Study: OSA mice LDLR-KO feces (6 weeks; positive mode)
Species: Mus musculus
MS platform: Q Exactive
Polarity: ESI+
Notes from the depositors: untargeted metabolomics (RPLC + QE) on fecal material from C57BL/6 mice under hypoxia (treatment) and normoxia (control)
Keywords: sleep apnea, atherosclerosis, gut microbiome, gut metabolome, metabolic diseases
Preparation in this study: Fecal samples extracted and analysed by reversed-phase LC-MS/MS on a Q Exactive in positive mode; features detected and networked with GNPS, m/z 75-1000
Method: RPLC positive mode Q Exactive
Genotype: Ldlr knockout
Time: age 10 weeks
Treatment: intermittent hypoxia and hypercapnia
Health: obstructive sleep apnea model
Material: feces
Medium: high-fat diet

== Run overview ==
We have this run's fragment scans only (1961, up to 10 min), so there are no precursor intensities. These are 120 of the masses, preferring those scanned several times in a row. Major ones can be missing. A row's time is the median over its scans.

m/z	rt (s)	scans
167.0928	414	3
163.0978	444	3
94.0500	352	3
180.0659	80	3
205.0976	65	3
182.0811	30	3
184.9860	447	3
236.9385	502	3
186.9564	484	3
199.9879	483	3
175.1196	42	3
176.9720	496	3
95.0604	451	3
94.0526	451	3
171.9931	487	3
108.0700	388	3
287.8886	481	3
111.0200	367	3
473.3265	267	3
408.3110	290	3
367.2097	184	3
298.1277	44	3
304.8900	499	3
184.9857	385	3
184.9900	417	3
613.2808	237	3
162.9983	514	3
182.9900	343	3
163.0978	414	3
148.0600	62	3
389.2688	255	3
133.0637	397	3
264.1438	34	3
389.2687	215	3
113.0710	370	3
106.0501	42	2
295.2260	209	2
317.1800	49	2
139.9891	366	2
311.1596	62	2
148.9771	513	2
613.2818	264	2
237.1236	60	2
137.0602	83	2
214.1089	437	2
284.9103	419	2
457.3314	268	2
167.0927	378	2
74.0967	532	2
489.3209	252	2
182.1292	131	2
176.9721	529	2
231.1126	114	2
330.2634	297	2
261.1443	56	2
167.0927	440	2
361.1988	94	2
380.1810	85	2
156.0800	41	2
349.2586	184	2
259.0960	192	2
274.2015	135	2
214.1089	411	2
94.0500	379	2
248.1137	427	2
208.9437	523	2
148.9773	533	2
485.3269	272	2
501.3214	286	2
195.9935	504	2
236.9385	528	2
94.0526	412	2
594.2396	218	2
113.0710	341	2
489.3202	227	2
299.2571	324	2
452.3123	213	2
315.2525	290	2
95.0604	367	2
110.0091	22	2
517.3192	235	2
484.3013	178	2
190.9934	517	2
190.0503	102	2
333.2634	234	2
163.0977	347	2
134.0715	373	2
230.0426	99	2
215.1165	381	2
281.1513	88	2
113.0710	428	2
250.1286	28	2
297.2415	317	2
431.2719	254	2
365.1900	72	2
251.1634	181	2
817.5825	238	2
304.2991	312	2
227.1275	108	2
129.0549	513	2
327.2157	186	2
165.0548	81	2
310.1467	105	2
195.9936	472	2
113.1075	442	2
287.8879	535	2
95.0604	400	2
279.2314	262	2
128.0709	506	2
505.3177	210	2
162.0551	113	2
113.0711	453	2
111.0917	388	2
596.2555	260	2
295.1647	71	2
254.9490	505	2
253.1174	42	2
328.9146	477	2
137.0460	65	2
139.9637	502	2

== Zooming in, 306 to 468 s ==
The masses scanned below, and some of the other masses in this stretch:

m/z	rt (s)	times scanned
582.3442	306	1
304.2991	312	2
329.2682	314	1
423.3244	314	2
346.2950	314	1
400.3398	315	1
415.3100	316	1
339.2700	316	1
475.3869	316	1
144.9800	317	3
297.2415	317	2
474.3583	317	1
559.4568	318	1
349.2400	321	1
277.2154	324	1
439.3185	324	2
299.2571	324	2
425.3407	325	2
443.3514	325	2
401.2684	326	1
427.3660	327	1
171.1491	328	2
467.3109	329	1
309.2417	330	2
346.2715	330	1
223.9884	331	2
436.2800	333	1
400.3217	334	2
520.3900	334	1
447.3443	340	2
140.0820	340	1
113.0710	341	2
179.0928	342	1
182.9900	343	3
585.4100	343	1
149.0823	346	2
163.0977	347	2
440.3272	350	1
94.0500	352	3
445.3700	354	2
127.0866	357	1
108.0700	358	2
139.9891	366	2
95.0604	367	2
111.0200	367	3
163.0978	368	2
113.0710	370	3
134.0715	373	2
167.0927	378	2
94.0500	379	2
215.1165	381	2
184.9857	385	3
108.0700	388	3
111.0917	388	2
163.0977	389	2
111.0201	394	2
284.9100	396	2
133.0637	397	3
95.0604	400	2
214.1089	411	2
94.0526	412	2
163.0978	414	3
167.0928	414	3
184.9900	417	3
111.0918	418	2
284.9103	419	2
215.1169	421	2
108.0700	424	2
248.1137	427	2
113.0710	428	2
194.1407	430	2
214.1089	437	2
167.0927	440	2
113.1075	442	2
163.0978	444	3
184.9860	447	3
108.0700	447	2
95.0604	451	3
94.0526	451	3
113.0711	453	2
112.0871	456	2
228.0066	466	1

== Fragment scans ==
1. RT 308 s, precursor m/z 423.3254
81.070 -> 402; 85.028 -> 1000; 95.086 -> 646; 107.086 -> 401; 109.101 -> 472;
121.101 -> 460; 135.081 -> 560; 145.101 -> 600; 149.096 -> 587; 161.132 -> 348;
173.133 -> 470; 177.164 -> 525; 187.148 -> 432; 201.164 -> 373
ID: Small ions: 173.133 C13H17+, 161.132 C12H17+, 145.101 C11H13+, 109.101 C8H13+, 107.086 C8H11+, 95.086 C7H11+, 85.028 C4H5O2+, 81.070 C6H9+. No formula scored well. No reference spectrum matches.

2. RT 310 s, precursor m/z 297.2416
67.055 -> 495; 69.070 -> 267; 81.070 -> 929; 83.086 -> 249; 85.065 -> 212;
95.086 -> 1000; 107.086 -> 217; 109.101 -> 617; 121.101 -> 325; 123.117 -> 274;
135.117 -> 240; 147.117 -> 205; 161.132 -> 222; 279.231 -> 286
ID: Tentatively the lipid FA 18:1;O2 (C18H34O4, [M+H-H2O]+). (p = 0.55).
Peak assignments: 67.055: C5H7+; 69.070: C5H9+; 81.070: C6H9+; 83.086: C6H11+; 85.065: C5H9O+; 95.086: C7H11+; 107.086: C8H11+; 109.101: C8H13+; 123.117: C9H15+; 135.117: C10H15+; 147.117: C11H15+; 161.132: C12H17+; 279.231: C18H31O2+

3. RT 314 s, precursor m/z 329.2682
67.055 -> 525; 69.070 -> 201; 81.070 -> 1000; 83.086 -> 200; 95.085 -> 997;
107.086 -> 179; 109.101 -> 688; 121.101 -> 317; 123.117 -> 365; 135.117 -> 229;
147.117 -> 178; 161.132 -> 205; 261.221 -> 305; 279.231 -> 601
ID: C19H37O4+; most likely C19H36O4 as [M+H]+. No structure assigned. (p = 0.86).
Peak assignments: 67.055: C5H7+; 69.070: C5H9+; 81.070: C6H9+; 83.086: C6H11+; 95.085: C7H11+; 107.086: C8H11+; 109.101: C8H13+; 123.117: C9H15+; 135.117: C10H15+; 147.117: C11H15+; 161.132: C12H17+; 261.221: C18H29O+; 279.231: C18H31O2+

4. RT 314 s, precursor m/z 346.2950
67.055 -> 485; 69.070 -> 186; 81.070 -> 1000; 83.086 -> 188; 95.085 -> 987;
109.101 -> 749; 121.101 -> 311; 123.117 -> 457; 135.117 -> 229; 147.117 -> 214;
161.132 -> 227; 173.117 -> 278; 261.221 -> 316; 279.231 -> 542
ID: Appears at about the same time as scan 3, and together they fit one molecule, C19H36O4, as [M+H]+ there and [M+NH4]+ here. The ion is then C19H40NO4+.
Peak assignments: 67.055: C5H7+; 69.070: C5H9+; 81.070: C6H9+; 83.086: C6H11+; 95.085: C7H11+; 109.101: C8H13+; 123.117: C9H15+; 135.117: C10H15+; 147.117: C11H15+; 161.132: C12H17+; 173.117: C9H17O3+; 261.221: C18H29O+; 279.231: C18H31O2+

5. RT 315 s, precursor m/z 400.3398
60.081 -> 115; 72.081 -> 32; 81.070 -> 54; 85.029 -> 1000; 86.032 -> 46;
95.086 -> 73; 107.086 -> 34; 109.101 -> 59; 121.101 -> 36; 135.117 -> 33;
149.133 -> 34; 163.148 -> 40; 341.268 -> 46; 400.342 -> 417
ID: Fragments are those of a acylcarnitine. Mass fits CAR 16:0, C23H45NO4, as [M+H]+. Branching and the place of the chain on the backbone are not determined.
Peak assignments: 60.081: C3H10N+; 81.070: C6H9+; 85.029: C4H5O2+; 95.086: C7H11+; 109.101: C8H13+; 341.268: C20H37O4+; 400.342: C23H46NO4+ precursor

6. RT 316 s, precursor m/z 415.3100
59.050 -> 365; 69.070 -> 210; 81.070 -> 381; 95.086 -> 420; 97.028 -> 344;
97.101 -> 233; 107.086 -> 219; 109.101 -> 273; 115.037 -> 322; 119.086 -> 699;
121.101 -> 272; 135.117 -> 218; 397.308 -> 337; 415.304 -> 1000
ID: Small ions: 135.117 C10H15+, 119.086 C9H11+, 109.101 C8H13+, 107.086 C8H11+, 97.101 C7H13+, 95.086 C7H11+, 81.070 C6H9+, 69.070 C5H9+, 59.050 C3H7O+. No formula scored well. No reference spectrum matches.

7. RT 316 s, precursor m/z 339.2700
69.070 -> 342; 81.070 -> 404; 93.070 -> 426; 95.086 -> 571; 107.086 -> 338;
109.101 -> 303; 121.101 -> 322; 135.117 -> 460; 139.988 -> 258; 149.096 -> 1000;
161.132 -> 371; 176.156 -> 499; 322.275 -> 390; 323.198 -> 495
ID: Small ions: 161.132 C12H17+, 135.117 C10H15+, 109.101 C8H13+, 107.086 C8H11+, 95.086 C7H11+, 93.070 C7H9+, 81.070 C6H9+, 69.070 C5H9+. No formula scored well. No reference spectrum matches.

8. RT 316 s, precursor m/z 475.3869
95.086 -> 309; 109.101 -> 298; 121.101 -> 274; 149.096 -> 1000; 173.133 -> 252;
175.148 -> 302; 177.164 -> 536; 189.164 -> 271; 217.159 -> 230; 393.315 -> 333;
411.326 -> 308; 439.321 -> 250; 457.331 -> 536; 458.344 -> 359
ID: Small ions: 173.133 C13H17+, 109.101 C8H13+, 95.086 C7H11+. No formula scored well. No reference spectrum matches.

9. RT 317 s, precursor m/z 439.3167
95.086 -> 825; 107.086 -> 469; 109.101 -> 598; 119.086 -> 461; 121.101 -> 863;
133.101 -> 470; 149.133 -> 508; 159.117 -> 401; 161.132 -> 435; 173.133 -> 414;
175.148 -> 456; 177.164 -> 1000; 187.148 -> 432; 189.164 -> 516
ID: Composition C29H43O3+; not identified further. (p = 1.00).
Peak assignments: 95.086: C7H11+; 107.086: C8H11+; 109.101: C8H13+; 119.086: C9H11+; 133.101: C10H13+; 149.133: C11H17+; 159.117: C12H15+; 161.132: C12H17+; 173.133: C13H17+; 175.148: C13H19+; 177.164: C13H21+; 187.148: C14H19+; 189.164: C14H21+

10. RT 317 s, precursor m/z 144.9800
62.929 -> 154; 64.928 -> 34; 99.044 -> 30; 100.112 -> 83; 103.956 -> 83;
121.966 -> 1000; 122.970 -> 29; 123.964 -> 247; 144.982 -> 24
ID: Reads as inorganic or metal-containing ion. (p = 0.80)

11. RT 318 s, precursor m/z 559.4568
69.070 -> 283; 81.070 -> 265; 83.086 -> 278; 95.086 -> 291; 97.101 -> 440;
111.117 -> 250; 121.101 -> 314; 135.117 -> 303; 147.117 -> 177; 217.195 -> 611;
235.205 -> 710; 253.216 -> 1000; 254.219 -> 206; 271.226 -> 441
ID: Best ion formula, uncertain: C32H63O7+. (p = 0.53).
Peak assignments: 69.070: C5H9+; 81.070: C6H9+; 83.086: C6H11+; 95.086: C7H11+; 97.101: C7H13+; 111.117: C8H15+; 135.117: C10H15+; 147.117: C11H15+; 217.195: C16H25+; 235.205: C16H27O+; 253.216: C16H29O2+; 271.226: C16H31O3+
Ranked candidates for C32H62O7 [M+H]+: O=C(O)CCCCCCCCC(O)CCCCCCOC(=O)CCCCCCCCC(O)CCCCCCO, p=0.07; O=C(O)CCCCCCCCC(CCCCCCO)OC(=O)CCCCCCCCC(O)CCCCCCO, p=0.06; something else, p=0.87

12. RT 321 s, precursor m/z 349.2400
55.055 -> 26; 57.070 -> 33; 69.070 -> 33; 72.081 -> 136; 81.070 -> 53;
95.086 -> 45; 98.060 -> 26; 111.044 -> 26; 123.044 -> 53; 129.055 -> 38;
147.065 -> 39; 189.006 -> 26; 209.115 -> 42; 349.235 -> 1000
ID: Best ion formula, uncertain: C21H33O4+. This scan alone may not settle the call. (p = 0.56).
Peak assignments: 55.055: C4H7+; 57.070: C4H9+; 69.070: C5H9+; 81.070: C6H9+; 95.086: C7H11+; 111.044: C6H7O2+; 123.044: C7H7O2+; 129.055: C6H9O3+; 147.065: C6H11O4+; 349.235: C21H33O4+ precursor

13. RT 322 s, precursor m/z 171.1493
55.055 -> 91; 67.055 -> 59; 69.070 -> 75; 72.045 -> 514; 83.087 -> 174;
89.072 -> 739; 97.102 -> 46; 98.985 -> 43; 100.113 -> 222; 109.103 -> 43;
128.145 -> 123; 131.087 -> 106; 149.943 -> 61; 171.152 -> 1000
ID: Small ions: 100.113 C6H14N+, 97.102 C7H13+, 89.072 C3H9N2O+, 83.087 C6H11+, 72.045 C3H6NO+, 69.070 C5H9+, 67.055 C5H7+, 55.055 C4H7+. Candidate ion formulas, none certain: C9H19N2O+ 0.46. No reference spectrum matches.

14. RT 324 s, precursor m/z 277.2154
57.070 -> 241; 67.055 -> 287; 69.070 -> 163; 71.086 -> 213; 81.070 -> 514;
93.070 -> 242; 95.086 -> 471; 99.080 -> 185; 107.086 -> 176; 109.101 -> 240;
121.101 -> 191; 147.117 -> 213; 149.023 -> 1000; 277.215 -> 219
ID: Composition C18H29O2+; not identified further. (p = 1.00). Likely class: Fatty Acyls.
Peak assignments: 57.070: C4H9+; 67.055: C5H7+; 69.070: C5H9+; 71.086: C5H11+; 81.070: C6H9+; 93.070: C7H9+; 95.086: C7H11+; 99.080: C6H11O+; 107.086: C8H11+; 109.101: C8H13+; 147.117: C11H15+; 277.215: C18H29O2+ precursor

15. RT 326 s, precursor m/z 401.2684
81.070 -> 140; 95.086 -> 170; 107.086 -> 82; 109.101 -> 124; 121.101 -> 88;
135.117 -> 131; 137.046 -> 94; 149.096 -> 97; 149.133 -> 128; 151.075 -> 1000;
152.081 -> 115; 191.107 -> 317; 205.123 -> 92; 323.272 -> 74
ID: Tentatively 11'-carboxy-gamma-tocotrienol, CC(=CCCC1(C)CCc2cc(O)c(C)c(C)c2O1)CCC=C(C)CCC(=O)O (C25H36O4, [M+H]+). (p = 0.55). Likely class: Prenol lipids.
Peak assignments: 81.070: C6H9+; 95.086: C7H11+; 107.086: C8H11+; 109.101: C8H13+; 135.117: C10H15+; 149.096: C10H13O+; 149.133: C11H17+; 151.075: C9H11O2+; 191.107: C12H15O2+; 205.123: C13H17O2+; 323.272: C24H35+
Ranked candidates for C25H36O4 [M+H]+: 11'-carboxy-gamma-tocotrienol, CC(=CCCC1(C)CCc2cc(O)c(C)c(C)c2O1)CCC=C(C)CCC(=O)O, p=0.55; something else, p=0.45

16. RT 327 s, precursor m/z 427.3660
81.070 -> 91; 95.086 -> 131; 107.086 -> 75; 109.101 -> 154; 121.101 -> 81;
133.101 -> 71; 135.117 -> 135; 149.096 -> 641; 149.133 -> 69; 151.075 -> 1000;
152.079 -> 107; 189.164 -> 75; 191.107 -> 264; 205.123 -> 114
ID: Small ions: 149.133 C11H17+, 135.117 C10H15+, 133.101 C10H13+, 109.101 C8H13+, 107.086 C8H11+, 95.086 C7H11+, 81.070 C6H9+. No formula scored well. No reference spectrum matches. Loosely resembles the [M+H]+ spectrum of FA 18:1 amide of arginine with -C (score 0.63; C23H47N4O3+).

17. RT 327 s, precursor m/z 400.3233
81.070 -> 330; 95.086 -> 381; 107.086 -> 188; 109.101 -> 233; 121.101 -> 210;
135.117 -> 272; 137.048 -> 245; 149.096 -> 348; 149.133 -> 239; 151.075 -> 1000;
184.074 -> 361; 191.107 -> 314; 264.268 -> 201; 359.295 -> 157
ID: Small ions: 149.133 C11H17+, 135.117 C10H15+, 109.101 C8H13+, 107.086 C8H11+, 95.086 C7H11+, 81.070 C6H9+. No formula scored well. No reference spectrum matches.

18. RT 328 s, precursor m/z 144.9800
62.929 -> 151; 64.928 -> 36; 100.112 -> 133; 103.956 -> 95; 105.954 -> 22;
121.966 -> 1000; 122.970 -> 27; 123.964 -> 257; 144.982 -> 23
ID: Reads as inorganic or metal-containing ion. (p = 0.80)

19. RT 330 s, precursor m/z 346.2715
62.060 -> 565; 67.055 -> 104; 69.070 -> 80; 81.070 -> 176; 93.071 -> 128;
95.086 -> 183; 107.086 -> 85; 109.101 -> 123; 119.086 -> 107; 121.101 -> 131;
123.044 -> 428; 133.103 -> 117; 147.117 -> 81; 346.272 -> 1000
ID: Tentatively the lipid NAE 18:2 (C20H37NO2, [M+Na]+). This ion alone may not settle the call. (p = 0.64).
Peak assignments: 62.060: C2H8NO+; 67.055: C5H7+; 69.070: C5H9+; 81.070: C6H9+; 93.071: C7H9+; 95.086: C7H11+; 107.086: C8H11+; 109.101: C8H13+; 119.086: C9H11+; 123.044: C7H7O2+; 147.117: C11H15+; 346.272: C20H37NNaO2+ precursor

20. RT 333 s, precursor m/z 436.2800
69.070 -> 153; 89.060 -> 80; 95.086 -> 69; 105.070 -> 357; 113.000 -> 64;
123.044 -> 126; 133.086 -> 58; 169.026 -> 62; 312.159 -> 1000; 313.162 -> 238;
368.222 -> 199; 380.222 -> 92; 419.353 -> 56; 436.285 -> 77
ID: Small ions: 105.070 C8H9+, 95.086 C7H11+, 89.060 C4H9O2+, 69.070 C5H9+. Candidate ion formulas, none certain: C21H43NO6P+ 0.22. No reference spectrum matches.

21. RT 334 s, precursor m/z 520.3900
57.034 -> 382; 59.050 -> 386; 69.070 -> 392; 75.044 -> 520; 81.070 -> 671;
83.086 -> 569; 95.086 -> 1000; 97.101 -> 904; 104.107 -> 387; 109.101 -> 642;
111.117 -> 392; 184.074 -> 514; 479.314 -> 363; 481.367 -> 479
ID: Small ions: 111.117 C8H15+, 109.101 C8H13+, 104.107 C5H14NO+, 97.101 C7H13+, 95.086 C7H11+, 83.086 C6H11+, 81.070 C6H9+, 75.044 C3H7O2+, 69.070 C5H9+, 59.050 C3H7O+, 57.034 C3H5O+. No formula scored well. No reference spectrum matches.

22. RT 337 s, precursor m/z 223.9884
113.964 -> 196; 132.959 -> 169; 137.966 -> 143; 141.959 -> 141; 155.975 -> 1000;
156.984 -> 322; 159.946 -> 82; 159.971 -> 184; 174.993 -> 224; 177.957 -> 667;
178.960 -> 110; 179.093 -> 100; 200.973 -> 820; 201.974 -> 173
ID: Reads as inorganic or metal-containing ion. (p = 0.80)

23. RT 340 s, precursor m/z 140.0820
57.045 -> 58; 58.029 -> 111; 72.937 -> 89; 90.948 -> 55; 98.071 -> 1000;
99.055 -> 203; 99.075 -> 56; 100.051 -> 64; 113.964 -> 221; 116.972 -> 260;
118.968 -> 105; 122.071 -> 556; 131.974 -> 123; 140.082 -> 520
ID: C6H10N3O+; most likely C6H9N3O as [M+H]+. No structure assigned. (p = 0.84).
Peak assignments: 57.045: C2H5N2+; 58.029: C2H4NO+; 98.071: C4H8N3+; 99.055: C4H7N2O+; 100.051: C3H6N3O+; 122.071: C6H8N3+; 140.082: C6H10N3O+ precursor

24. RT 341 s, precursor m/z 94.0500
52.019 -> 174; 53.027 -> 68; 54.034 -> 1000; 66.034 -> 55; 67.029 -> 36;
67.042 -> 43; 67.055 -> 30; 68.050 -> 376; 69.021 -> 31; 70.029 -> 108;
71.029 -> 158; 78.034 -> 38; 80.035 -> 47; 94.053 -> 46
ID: No formula scored well. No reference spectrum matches.

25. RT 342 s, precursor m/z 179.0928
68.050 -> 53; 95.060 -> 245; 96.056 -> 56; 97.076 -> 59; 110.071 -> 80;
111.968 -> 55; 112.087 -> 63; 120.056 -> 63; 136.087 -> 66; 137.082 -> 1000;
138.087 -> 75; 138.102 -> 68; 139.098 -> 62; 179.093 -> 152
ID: C8H11N4O+; most likely C8H10N4O as [M+H]+. No structure assigned. (p = 0.85).
Peak assignments: 68.050: C4H6N+; 95.060: C5H7N2+; 96.056: C4H6N3+; 97.076: C5H9N2+; 110.071: C5H8N3+; 112.087: C5H10N3+; 120.056: C6H6N3+; 136.087: C7H10N3+; 137.082: C6H9N4+; 179.093: C8H11N4O+ precursor

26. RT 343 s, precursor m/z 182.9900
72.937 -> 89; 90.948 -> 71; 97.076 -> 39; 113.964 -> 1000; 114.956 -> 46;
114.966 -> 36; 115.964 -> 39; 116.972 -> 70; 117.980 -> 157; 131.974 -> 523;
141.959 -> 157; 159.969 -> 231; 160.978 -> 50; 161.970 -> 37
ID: Reads as inorganic or metal-containing ion. (p = 0.80)

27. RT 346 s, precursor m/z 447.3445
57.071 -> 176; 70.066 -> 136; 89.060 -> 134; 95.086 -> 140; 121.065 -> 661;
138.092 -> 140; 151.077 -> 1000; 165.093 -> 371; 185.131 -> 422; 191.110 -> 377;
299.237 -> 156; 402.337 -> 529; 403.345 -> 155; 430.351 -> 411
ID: Small ions: 138.092 C8H12NO+, 95.086 C7H11+, 89.060 C4H9O2+, 70.066 C4H8N+, 57.071 C4H9+. No formula scored well. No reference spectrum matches.

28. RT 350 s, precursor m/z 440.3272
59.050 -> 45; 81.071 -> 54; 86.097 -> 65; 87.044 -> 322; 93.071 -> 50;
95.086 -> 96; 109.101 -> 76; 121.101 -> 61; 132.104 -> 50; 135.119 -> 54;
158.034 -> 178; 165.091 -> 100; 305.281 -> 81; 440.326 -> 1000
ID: Small ions: 109.101 C8H13+, 95.086 C7H11+, 93.071 C7H9+, 87.044 C4H7O2+, 86.097 C5H12N+, 81.071 C6H9+, 59.050 C3H7O+. No formula scored well. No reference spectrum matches.

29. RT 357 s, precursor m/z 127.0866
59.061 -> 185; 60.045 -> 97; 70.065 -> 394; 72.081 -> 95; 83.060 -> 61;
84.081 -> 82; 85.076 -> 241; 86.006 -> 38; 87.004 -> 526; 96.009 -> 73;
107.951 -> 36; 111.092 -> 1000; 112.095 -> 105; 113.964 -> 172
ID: Composition C6H11N2O+; not identified further.

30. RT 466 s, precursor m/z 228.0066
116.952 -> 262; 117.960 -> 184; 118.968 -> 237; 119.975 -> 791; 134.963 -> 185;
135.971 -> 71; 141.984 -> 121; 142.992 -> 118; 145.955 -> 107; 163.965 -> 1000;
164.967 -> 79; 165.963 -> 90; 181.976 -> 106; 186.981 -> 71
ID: Reads as inorganic or metal-containing ion. (p = 0.80)

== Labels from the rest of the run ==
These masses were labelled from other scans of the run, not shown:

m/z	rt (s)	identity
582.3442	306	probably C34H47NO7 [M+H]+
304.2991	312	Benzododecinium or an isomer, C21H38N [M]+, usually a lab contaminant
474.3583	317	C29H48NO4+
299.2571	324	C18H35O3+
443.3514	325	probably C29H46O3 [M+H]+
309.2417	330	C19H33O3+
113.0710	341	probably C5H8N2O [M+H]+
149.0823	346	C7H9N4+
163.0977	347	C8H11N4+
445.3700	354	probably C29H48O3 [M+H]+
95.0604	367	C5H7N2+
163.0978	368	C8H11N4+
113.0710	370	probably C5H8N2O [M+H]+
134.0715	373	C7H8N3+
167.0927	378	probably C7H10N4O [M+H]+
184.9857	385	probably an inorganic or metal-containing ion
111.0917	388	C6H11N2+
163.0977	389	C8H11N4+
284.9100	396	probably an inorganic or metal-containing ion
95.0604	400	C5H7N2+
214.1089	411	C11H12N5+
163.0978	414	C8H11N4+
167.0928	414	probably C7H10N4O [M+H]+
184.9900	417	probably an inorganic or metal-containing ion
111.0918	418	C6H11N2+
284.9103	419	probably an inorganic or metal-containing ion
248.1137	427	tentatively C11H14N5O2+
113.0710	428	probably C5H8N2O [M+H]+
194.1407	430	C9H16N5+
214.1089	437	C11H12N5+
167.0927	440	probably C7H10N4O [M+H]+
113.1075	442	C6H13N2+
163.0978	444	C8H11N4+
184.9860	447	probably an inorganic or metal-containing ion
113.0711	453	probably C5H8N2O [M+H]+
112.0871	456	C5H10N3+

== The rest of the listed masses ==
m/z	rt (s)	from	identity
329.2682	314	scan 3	probably C19H36O4 [M+H]+
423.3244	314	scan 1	unlabelled
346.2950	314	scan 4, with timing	probably [M+NH4]+ of the molecule that gives 329.2682 (C19H36O4)
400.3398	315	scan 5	CAR 16:0, C23H45NO4 [M+H]+
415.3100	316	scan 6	unlabelled
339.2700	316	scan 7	unlabelled
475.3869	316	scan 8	unlabelled
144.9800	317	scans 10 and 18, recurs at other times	probably an inorganic or metal-containing ion (perhaps background, or a peak's tail)
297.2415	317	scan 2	tentatively FA 18:1;O2, C18H34O4 [M+H-H2O]+
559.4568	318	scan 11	tentatively C32H63O7+
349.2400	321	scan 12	tentatively C21H33O4+
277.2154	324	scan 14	C18H29O2+
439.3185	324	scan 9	C29H43O3+
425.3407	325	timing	probably [M+H-H2O]+ of the molecule that gives 443.3514 (C29H46O3)
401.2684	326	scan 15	tentatively 11'-carboxy-gamma-tocotrienol, C25H36O4 [M+H]+
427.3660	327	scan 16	unlabelled
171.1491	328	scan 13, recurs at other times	unlabelled (perhaps background, or a peak's tail)
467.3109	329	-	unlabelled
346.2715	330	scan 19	tentatively NAE 18:2, C20H37NO2 [M+Na]+
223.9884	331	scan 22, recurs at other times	probably an inorganic or metal-containing ion (perhaps background, or a peak's tail)
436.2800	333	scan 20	unlabelled
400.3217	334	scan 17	unlabelled
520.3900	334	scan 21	unlabelled
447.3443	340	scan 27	unlabelled
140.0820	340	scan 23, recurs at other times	probably C6H9N3O [M+H]+ (perhaps background, or a peak's tail)
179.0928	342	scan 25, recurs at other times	probably C8H10N4O [M+H]+ (perhaps background, or a peak's tail)
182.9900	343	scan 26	probably an inorganic or metal-containing ion
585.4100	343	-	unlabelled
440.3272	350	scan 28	unlabelled
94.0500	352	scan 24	unlabelled
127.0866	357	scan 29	probably C6H11N2O+
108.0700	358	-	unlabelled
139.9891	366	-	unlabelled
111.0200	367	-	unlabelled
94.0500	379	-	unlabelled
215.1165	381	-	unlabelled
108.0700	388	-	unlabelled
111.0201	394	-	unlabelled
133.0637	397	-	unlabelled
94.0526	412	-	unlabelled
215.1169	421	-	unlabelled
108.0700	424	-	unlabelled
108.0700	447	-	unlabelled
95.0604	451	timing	probably [M+H-H2O]+ of the molecule that gives 113.0711 (C5H8N2O)
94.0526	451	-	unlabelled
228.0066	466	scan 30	probably an inorganic or metal-containing ion

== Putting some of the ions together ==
- At 314 s, 2 masses probably come from one molecule, C19H36O4: 329.2682 [M+H]+ and 346.2950 [M+NH4]+.
- At 325 s, 2 masses probably come from one molecule, C29H46O3: 443.3514 [M+H]+ and 425.3407 [M+H-H2O]+.
- At 453 s, 2 masses probably come from one molecule, C5H8N2O: 113.0711 [M+H]+ and 95.0604 [M+H-H2O]+.